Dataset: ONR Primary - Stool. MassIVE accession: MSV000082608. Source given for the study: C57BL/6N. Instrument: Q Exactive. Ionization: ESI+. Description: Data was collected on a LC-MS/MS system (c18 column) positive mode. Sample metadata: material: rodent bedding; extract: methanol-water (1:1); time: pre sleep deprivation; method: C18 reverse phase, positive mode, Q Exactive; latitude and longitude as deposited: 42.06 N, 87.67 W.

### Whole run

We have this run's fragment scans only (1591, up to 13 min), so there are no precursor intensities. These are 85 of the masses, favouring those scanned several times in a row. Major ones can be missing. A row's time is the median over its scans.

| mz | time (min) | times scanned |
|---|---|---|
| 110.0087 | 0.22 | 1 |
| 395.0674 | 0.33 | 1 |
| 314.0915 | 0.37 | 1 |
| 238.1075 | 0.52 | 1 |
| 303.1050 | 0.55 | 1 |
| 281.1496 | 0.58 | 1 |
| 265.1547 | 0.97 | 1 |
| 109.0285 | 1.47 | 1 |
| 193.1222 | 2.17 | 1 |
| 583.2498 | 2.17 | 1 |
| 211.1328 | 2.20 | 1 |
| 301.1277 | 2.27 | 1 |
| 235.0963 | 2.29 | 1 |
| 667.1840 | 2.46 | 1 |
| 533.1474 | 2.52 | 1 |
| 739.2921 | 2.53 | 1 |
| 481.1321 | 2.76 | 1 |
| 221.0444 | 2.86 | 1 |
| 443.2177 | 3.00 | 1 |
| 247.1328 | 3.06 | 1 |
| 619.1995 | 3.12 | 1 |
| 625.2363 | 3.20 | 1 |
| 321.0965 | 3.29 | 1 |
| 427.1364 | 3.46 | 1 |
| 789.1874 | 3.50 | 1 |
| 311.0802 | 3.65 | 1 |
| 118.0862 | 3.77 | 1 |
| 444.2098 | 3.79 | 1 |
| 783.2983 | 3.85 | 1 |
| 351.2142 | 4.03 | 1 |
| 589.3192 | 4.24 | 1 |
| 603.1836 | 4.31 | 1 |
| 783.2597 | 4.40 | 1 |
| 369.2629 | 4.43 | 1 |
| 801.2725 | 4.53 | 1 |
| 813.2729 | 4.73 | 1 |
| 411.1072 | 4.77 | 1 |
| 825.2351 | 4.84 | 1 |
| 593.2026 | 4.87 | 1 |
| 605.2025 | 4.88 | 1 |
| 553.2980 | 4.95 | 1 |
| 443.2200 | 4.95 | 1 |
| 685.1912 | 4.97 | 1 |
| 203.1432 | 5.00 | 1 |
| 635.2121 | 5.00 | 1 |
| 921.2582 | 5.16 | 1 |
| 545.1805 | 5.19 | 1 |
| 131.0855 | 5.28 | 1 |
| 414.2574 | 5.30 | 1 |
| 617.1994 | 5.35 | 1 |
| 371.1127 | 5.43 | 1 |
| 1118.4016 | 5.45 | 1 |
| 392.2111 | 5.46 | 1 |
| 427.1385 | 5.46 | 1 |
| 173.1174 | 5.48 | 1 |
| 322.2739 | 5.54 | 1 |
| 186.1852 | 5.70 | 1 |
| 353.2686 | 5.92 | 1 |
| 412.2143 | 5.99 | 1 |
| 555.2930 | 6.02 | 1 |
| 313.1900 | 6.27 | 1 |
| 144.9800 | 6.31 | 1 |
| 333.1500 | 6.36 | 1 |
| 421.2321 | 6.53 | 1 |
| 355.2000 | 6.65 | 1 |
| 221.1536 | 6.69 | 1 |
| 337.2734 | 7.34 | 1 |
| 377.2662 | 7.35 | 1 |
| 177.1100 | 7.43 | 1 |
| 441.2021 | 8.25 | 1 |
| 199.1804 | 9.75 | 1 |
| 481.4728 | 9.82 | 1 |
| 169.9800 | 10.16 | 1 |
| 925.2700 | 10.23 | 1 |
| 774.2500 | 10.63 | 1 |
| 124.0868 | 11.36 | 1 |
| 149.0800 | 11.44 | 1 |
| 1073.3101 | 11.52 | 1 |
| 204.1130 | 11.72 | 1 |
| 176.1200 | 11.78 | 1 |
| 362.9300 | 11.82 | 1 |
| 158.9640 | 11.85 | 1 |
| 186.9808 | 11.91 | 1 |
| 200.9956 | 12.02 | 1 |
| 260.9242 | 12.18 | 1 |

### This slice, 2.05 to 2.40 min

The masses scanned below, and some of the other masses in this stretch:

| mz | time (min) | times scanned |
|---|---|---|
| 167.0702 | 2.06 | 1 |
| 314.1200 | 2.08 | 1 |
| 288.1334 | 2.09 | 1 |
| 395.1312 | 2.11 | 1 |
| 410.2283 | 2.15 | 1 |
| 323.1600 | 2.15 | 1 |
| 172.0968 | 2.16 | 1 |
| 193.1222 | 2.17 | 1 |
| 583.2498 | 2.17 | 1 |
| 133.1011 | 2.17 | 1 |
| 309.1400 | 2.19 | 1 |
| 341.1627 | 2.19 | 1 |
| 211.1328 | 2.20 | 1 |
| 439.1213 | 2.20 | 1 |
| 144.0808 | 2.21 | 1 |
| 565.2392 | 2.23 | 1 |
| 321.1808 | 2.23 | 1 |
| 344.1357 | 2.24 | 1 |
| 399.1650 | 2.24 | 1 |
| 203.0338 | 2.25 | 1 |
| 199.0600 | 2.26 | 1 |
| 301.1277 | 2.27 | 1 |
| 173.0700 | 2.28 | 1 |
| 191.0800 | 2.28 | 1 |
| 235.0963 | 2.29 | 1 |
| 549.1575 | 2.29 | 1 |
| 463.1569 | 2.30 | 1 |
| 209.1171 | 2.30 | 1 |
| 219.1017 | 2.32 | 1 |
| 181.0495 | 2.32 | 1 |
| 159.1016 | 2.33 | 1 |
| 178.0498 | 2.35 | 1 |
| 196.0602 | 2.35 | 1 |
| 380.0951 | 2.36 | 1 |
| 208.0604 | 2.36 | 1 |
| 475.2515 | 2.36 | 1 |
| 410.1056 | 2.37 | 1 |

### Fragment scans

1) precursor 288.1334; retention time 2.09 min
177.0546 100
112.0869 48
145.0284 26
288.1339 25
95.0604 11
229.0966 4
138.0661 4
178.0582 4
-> Composition C15H18N3O3+; not identified further. Estimated probability 0.99.
Assigned peaks: 288.1339 C15H18N3O3+ (precursor); 229.0966 C13H13N2O2+; 177.0546 C10H9O3+; 145.0284 C9H5O2+; 112.0869 C5H10N3+; 95.0604 C5H7N2+

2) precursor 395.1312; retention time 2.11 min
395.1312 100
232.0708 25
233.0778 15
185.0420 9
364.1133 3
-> Level 2: Syringin | C17H24O9 | [M+Na]+ | COc1cc(C=CCO)cc(OC)c1OC1OC(CO)C(O)C(O)C1O A positional isomer or stereoisomer could give the same spectrum. (Organic oxygen compounds > Organooxygen compounds).
Assigned peaks: 395.1312 C17H24NaO9+ (precursor); 364.1133 C16H21NaO8+•; 233.0778 C11H14NaO4+; 232.0708 C11H13NaO4+•; 185.0420 C6H10NaO5+

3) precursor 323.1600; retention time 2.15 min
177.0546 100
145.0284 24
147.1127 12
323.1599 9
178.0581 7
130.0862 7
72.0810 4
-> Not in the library, but it fragments like Feruloylputrescine (COc1cc(C=CC(=O)NCCCCN)ccc1O) offset by +58.0055 = +C2H2O2. So [M+H]+ of C16H22N2O5. The link is tentative.
Assigned peaks: 323.1599 C16H23N2O5+ (precursor); 177.0546 C10H9O3+; 147.1127 C6H15N2O2+; 145.0284 C9H5O2+; 130.0862 C6H12NO2+; 72.0810 C4H10N+

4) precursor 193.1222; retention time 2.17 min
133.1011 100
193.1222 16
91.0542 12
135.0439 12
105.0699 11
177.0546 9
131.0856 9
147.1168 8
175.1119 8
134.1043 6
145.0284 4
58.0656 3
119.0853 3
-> Composition C12H17O2+; not identified further. Estimated probability 1.00.
Assigned peaks: 193.1222 C12H17O2+ (precursor); 175.1119 C12H15O+; 147.1168 C11H15+; 135.0439 C8H7O2+; 133.1011 C10H13+; 131.0856 C10H11+; 105.0699 C8H9+; 91.0542 C7H7+

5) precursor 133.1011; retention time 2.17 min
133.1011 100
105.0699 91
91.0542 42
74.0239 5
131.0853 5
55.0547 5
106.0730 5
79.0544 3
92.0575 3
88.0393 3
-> Composition C10H13+; not identified further. Estimated probability 1.00.
Assigned peaks: 133.1011 C10H13+ (precursor); 105.0699 C8H9+; 91.0542 C7H7+; 55.0547 C4H7+

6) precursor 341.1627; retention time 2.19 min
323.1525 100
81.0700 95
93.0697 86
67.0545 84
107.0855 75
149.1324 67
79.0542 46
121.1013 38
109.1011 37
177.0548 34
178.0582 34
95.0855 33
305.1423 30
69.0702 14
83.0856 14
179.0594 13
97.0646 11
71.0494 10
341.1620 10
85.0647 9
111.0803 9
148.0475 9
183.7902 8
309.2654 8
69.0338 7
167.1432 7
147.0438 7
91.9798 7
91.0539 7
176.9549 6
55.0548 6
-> Mass differences fit H2O to 323.1525, 2 H2O to 305.1423. Tentative formulas, best first: C16H26N2O4P+, score 0.56; C14H29O7S+, score 0.34. The first would be C16H25N2O4P as [M+H]+. Under C16H26N2O4P+: fragments: 323.1525 C16H24N2O3P+, 167.1432 C11H19O+, 149.1324 C11H17+, 121.1013 C9H13+, 111.0803 C7H11O+, 109.1011 C8H13+, 107.0855 C8H11+, 97.0646 C6H9O+, 95.0855 C7H11+, 93.0697 C7H9+, 91.0539 C7H7+, 85.0647 C5H9O+, 83.0856 C6H11+, 81.0700 C6H9+, 79.0542 C6H7+, 71.0494 C4H7O+, 69.0702 C5H9+, 69.0338 C4H5O+, 67.0545 C5H7+, 55.0548 C4H7+. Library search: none.

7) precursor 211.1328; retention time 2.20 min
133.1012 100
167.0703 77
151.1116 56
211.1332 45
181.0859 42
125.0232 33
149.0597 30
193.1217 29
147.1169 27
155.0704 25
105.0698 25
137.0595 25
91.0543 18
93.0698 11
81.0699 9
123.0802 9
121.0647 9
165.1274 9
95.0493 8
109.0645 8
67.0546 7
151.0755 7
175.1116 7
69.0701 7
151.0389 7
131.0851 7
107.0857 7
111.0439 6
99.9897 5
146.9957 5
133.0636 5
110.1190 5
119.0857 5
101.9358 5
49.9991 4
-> Level 3: C12H18O3 | [M+H]+ | Jasmonic acid or isomer | CCC=CCC1C(=O)CCC1CC(=O)O. (Fatty Acyls).
Assigned peaks: 211.1332 C12H19O3+ (precursor); 193.1217 C12H17O2+; 175.1116 C12H15O+; 165.1274 C11H17O+; 155.0704 C8H11O3+; 151.1116 C10H15O+; 151.0755 C9H11O2+; 147.1169 C11H15+; 137.0595 C8H9O2+; 133.1012 C10H13+; 131.0851 C10H11+; 119.0857 C9H11+; 109.0645 C7H9O+; 107.0857 C8H11+; 105.0698 C8H9+; 93.0698 C7H9+; 91.0543 C7H7+; 81.0699 C6H9+

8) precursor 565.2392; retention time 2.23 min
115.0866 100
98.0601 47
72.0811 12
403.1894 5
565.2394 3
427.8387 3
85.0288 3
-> Fragments with one fitting formula: 115.0866 C5H11N2O+, 98.0601 C5H8NO+, 72.0811 C4H10N+. Tentative formulas, best first: C27H37N2O11+, score 0.25. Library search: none.

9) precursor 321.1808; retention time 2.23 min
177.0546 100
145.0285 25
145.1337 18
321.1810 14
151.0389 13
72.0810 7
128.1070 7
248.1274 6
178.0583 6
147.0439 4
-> Ion C17H25N2O4+, likely [M+H]+ of C17H24N2O4; structure open. Estimated probability 0.99. Class: Cinnamic acids and derivatives.
Structure candidates for C17H24N2O4 [M+H]+, most likely first: CCC(=O)NCCCCNC(=O)C=Cc1ccc(O)c(OC)c1 (in silico), p=16%; COc1cc(C=CC(=O)NCCCCCNC(C)=O)ccc1O (in silico), p=5%; something else, p=79%
Assigned peaks: 321.1810 C17H25N2O4+ (precursor); 248.1274 C14H18NO3+; 177.0546 C10H9O3+; 151.0389 C8H7O3+; 147.0439 C9H7O2+; 145.1337 C7H17N2O+; 145.0285 C9H5O2+; 128.1070 C7H14NO+; 72.0810 C4H10N+

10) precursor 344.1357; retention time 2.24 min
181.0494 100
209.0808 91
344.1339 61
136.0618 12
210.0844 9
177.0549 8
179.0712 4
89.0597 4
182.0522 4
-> Best ion formula, uncertain: C15H22NO8+. Estimated probability 0.63.
Assigned peaks: 344.1339 C15H22NO8+ (precursor); 209.0808 C11H13O4+; 181.0494 C9H9O4+; 177.0549 C10H9O3+

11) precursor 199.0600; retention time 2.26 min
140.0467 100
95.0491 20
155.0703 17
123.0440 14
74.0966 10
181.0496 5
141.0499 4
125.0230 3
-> [M+H]+ of Syringic acid (C9H10O5); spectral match. COc1cc(C(=O)O)cc(OC)c1O. Class: Benzene and substituted derivatives.
Assigned peaks: 181.0496 C9H9O4+; 155.0703 C8H11O3+; 140.0467 C7H8O3+•; 125.0230 C6H5O3+; 123.0440 C7H7O2+; 95.0491 C6H7O+

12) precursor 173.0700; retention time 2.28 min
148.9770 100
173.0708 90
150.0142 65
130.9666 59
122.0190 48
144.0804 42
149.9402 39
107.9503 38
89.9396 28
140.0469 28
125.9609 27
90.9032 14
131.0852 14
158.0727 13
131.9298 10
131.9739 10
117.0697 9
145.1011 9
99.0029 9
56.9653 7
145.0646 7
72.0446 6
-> Fragments with one fitting formula: 117.0697 C9H9+, 72.0446 C3H6NO+. Formula: undetermined. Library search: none.

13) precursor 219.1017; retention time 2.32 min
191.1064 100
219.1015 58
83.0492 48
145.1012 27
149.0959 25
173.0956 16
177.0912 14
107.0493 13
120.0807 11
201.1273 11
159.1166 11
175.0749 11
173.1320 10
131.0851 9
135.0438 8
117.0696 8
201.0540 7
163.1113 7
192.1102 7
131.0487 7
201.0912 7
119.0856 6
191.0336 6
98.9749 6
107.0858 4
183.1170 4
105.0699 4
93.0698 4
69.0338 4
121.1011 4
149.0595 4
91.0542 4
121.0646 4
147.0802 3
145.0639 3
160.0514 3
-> Level 4: C13H15O3+.
Assigned peaks: 219.1015 C13H15O3+ (precursor); 201.0912 C13H13O2+; 191.1064 C12H15O2+; 177.0912 C11H13O2+; 175.0749 C11H11O2+; 173.0956 C12H13O+; 163.1113 C11H15O+; 149.0959 C10H13O+; 145.1012 C11H13+; 135.0438 C8H7O2+; 131.0851 C10H11+; 131.0487 C9H7O+; 119.0856 C9H11+; 117.0696 C9H9+; 107.0858 C8H11+; 107.0493 C7H7O+; 83.0492 C5H7O+

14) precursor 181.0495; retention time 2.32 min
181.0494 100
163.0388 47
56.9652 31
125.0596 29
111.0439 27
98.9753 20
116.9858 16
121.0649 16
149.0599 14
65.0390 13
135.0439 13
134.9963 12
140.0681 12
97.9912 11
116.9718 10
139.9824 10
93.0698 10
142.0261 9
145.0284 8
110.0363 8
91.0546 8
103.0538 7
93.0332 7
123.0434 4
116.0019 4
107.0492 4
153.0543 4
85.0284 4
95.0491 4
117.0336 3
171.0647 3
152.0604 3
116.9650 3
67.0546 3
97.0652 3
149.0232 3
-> Composition C9H9O4+; not identified further. Possibly formed in the source. Estimated probability 1.00.
Assigned peaks: 181.0494 C9H9O4+ (precursor); 163.0388 C9H7O3+; 153.0543 C8H9O3+; 149.0232 C8H5O3+; 145.0284 C9H5O2+; 142.0261 C6H6O4+•; 135.0439 C8H7O2+; 125.0596 C7H9O2+; 123.0434 C7H7O2+; 117.0336 C8H5O+; 111.0439 C6H7O2+; 110.0363 C6H6O2+•; 107.0492 C7H7O+; 103.0538 C8H7+; 97.0652 C6H9O+; 95.0491 C6H7O+; 93.0698 C7H9+; 93.0332 C6H5O+; 91.0546 C7H7+; 85.0284 C4H5O2+; 67.0546 C5H7+; 65.0390 C5H5+

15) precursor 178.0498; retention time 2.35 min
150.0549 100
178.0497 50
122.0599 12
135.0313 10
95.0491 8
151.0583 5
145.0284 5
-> Composition C9H8NO3+; not identified further. Estimated probability 1.00.
Assigned peaks: 178.0497 C9H8NO3+ (precursor); 150.0549 C8H8NO2+; 122.0599 C7H8NO+; 95.0491 C6H7O+

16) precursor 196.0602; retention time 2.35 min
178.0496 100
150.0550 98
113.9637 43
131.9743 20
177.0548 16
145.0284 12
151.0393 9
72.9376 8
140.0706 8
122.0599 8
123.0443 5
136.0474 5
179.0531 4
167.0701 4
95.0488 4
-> Tentatively 2-Hydroxy-7-methoxy-2H-1,4-benzoxazin-3(4H)-one, COc1ccc2c(c1)OC(O)C(=O)N2 (C9H9NO4, [M+H]+). Estimated probability 0.52.
Structure candidates for C9H9NO4 [M+H]+, most likely first: 2-Hydroxy-7-methoxy-2H-1,4-benzoxazin-3(4H)-one, COc1ccc2c(c1)OC(O)C(=O)N2, p=52%; something else, p=48%
Assigned peaks: 178.0496 C9H8NO3+; 151.0393 C8H7O3+; 150.0550 C8H8NO2+; 140.0706 C7H10NO2+; 123.0443 C7H7O2+; 122.0599 C7H8NO+

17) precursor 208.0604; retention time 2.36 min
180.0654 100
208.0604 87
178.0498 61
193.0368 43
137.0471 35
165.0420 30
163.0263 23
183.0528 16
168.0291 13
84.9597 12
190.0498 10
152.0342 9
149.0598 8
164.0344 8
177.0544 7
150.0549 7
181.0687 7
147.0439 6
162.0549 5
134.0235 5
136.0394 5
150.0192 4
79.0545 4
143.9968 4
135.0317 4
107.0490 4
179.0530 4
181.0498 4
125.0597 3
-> Ion C10H10NO4+, likely [M+H]+ of C10H9NO4; structure open. Estimated probability 0.88.
Structure candidates for C10H9NO4 [M+H]+, most likely first: 4,5-dimethoxy-1H-indole-2,3-dione, COc1ccc2c(c1OC)C(=O)C(=O)N2, p=11%; 4,7-dimethoxy-1H-indole-2,3-dione, COc1ccc(OC)c2c1NC(=O)C2=O, p=9%; 4,6-dimethoxy-1H-indole-2,3-dione, COc1cc2c(c(OC)c1)C(=O)C(=O)N2, p=5%; something else, p=75%
Assigned peaks: 208.0604 C10H10NO4+ (precursor); 193.0368 C9H7NO4+•; 190.0498 C10H8NO3+; 183.0528 C8H9NO4+•; 180.0654 C9H10NO3+; 178.0498 C9H8NO3+; 168.0291 C7H6NO4+; 165.0420 C8H7NO3+•; 164.0344 C8H6NO3+; 163.0263 C8H5NO3+•; 162.0549 C9H8NO2+; 152.0342 C7H6NO3+; 150.0549 C8H8NO2+; 150.0192 C7H4NO3+; 149.0598 C9H9O2+; 147.0439 C9H7O2+; 137.0471 C7H7NO2+•; 136.0394 C7H6NO2+; 134.0235 C7H4NO2+; 79.0545 C6H7+

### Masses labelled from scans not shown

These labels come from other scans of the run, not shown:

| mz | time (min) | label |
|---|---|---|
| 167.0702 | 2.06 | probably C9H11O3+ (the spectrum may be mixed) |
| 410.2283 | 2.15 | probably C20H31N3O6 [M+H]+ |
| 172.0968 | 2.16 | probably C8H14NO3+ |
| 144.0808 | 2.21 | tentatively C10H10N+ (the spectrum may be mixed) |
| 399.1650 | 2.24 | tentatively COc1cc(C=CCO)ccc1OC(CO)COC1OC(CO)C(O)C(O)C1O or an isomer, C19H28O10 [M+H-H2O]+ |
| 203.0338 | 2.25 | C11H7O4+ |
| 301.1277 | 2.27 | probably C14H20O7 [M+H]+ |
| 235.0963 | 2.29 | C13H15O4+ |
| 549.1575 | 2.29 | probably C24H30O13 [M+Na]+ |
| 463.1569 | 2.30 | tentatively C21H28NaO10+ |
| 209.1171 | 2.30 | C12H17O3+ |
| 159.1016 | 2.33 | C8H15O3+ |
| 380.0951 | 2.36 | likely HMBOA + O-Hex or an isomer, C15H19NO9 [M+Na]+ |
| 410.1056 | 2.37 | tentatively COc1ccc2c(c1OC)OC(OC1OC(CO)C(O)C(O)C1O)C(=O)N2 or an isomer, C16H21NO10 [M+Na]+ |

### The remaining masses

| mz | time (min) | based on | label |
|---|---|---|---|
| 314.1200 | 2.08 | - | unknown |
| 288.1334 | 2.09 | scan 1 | C15H18N3O3+ |
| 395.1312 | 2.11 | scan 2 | putatively Syringin or an isomer, C17H24O9 [M+Na]+ |
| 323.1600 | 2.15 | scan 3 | probably C16H22N2O5 [M+H]+ |
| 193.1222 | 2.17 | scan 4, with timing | probably [M+H-H2O]+ of the molecule that gives 211.1328 (tentatively Jasmonic acid or an isomer) |
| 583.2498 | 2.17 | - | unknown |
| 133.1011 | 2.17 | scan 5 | C10H13+ |
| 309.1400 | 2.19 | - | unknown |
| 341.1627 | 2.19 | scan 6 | unknown |
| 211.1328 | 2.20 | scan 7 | tentatively Jasmonic acid or an isomer, C12H18O3 [M+H]+ |
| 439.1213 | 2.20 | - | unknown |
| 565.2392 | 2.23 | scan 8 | unknown |
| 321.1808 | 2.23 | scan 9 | probably C17H24N2O4 [M+H]+ |
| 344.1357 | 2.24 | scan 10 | tentatively C15H22NO8+ |
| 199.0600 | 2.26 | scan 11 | putatively Syringic acid, C9H10O5 [M+H]+ |
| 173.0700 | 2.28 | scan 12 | unknown |
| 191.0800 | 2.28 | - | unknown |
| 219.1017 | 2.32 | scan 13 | C13H15O3+ |
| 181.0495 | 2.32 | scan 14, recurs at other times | C9H9O4+ (perhaps background, or a peak's tail) |
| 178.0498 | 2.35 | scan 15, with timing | probably [M+H-H2O]+ of the molecule that gives 196.0602 (C9H9NO4) |
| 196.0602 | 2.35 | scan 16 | tentatively 2-Hydroxy-7-methoxy-2H-1,4-benzoxazin-3(4H)-one, C9H9NO4 [M+H]+ |
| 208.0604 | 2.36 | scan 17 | probably C10H9NO4 [M+H]+ |
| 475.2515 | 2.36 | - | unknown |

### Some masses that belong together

- At 2.20 min, 2 masses probably come from one molecule, tentatively Jasmonic acid or an isomer (C12H18O3): 211.1328 [M+H]+ and 193.1222 [M+H-H2O]+.
- At 2.35 min, 2 masses probably come from one molecule, tentatively 2-Hydroxy-7-methoxy-2H-1,4-benzoxazin-3(4H)-one (C9H9NO4): 196.0602 [M+H]+ and 178.0498 [M+H-H2O]+.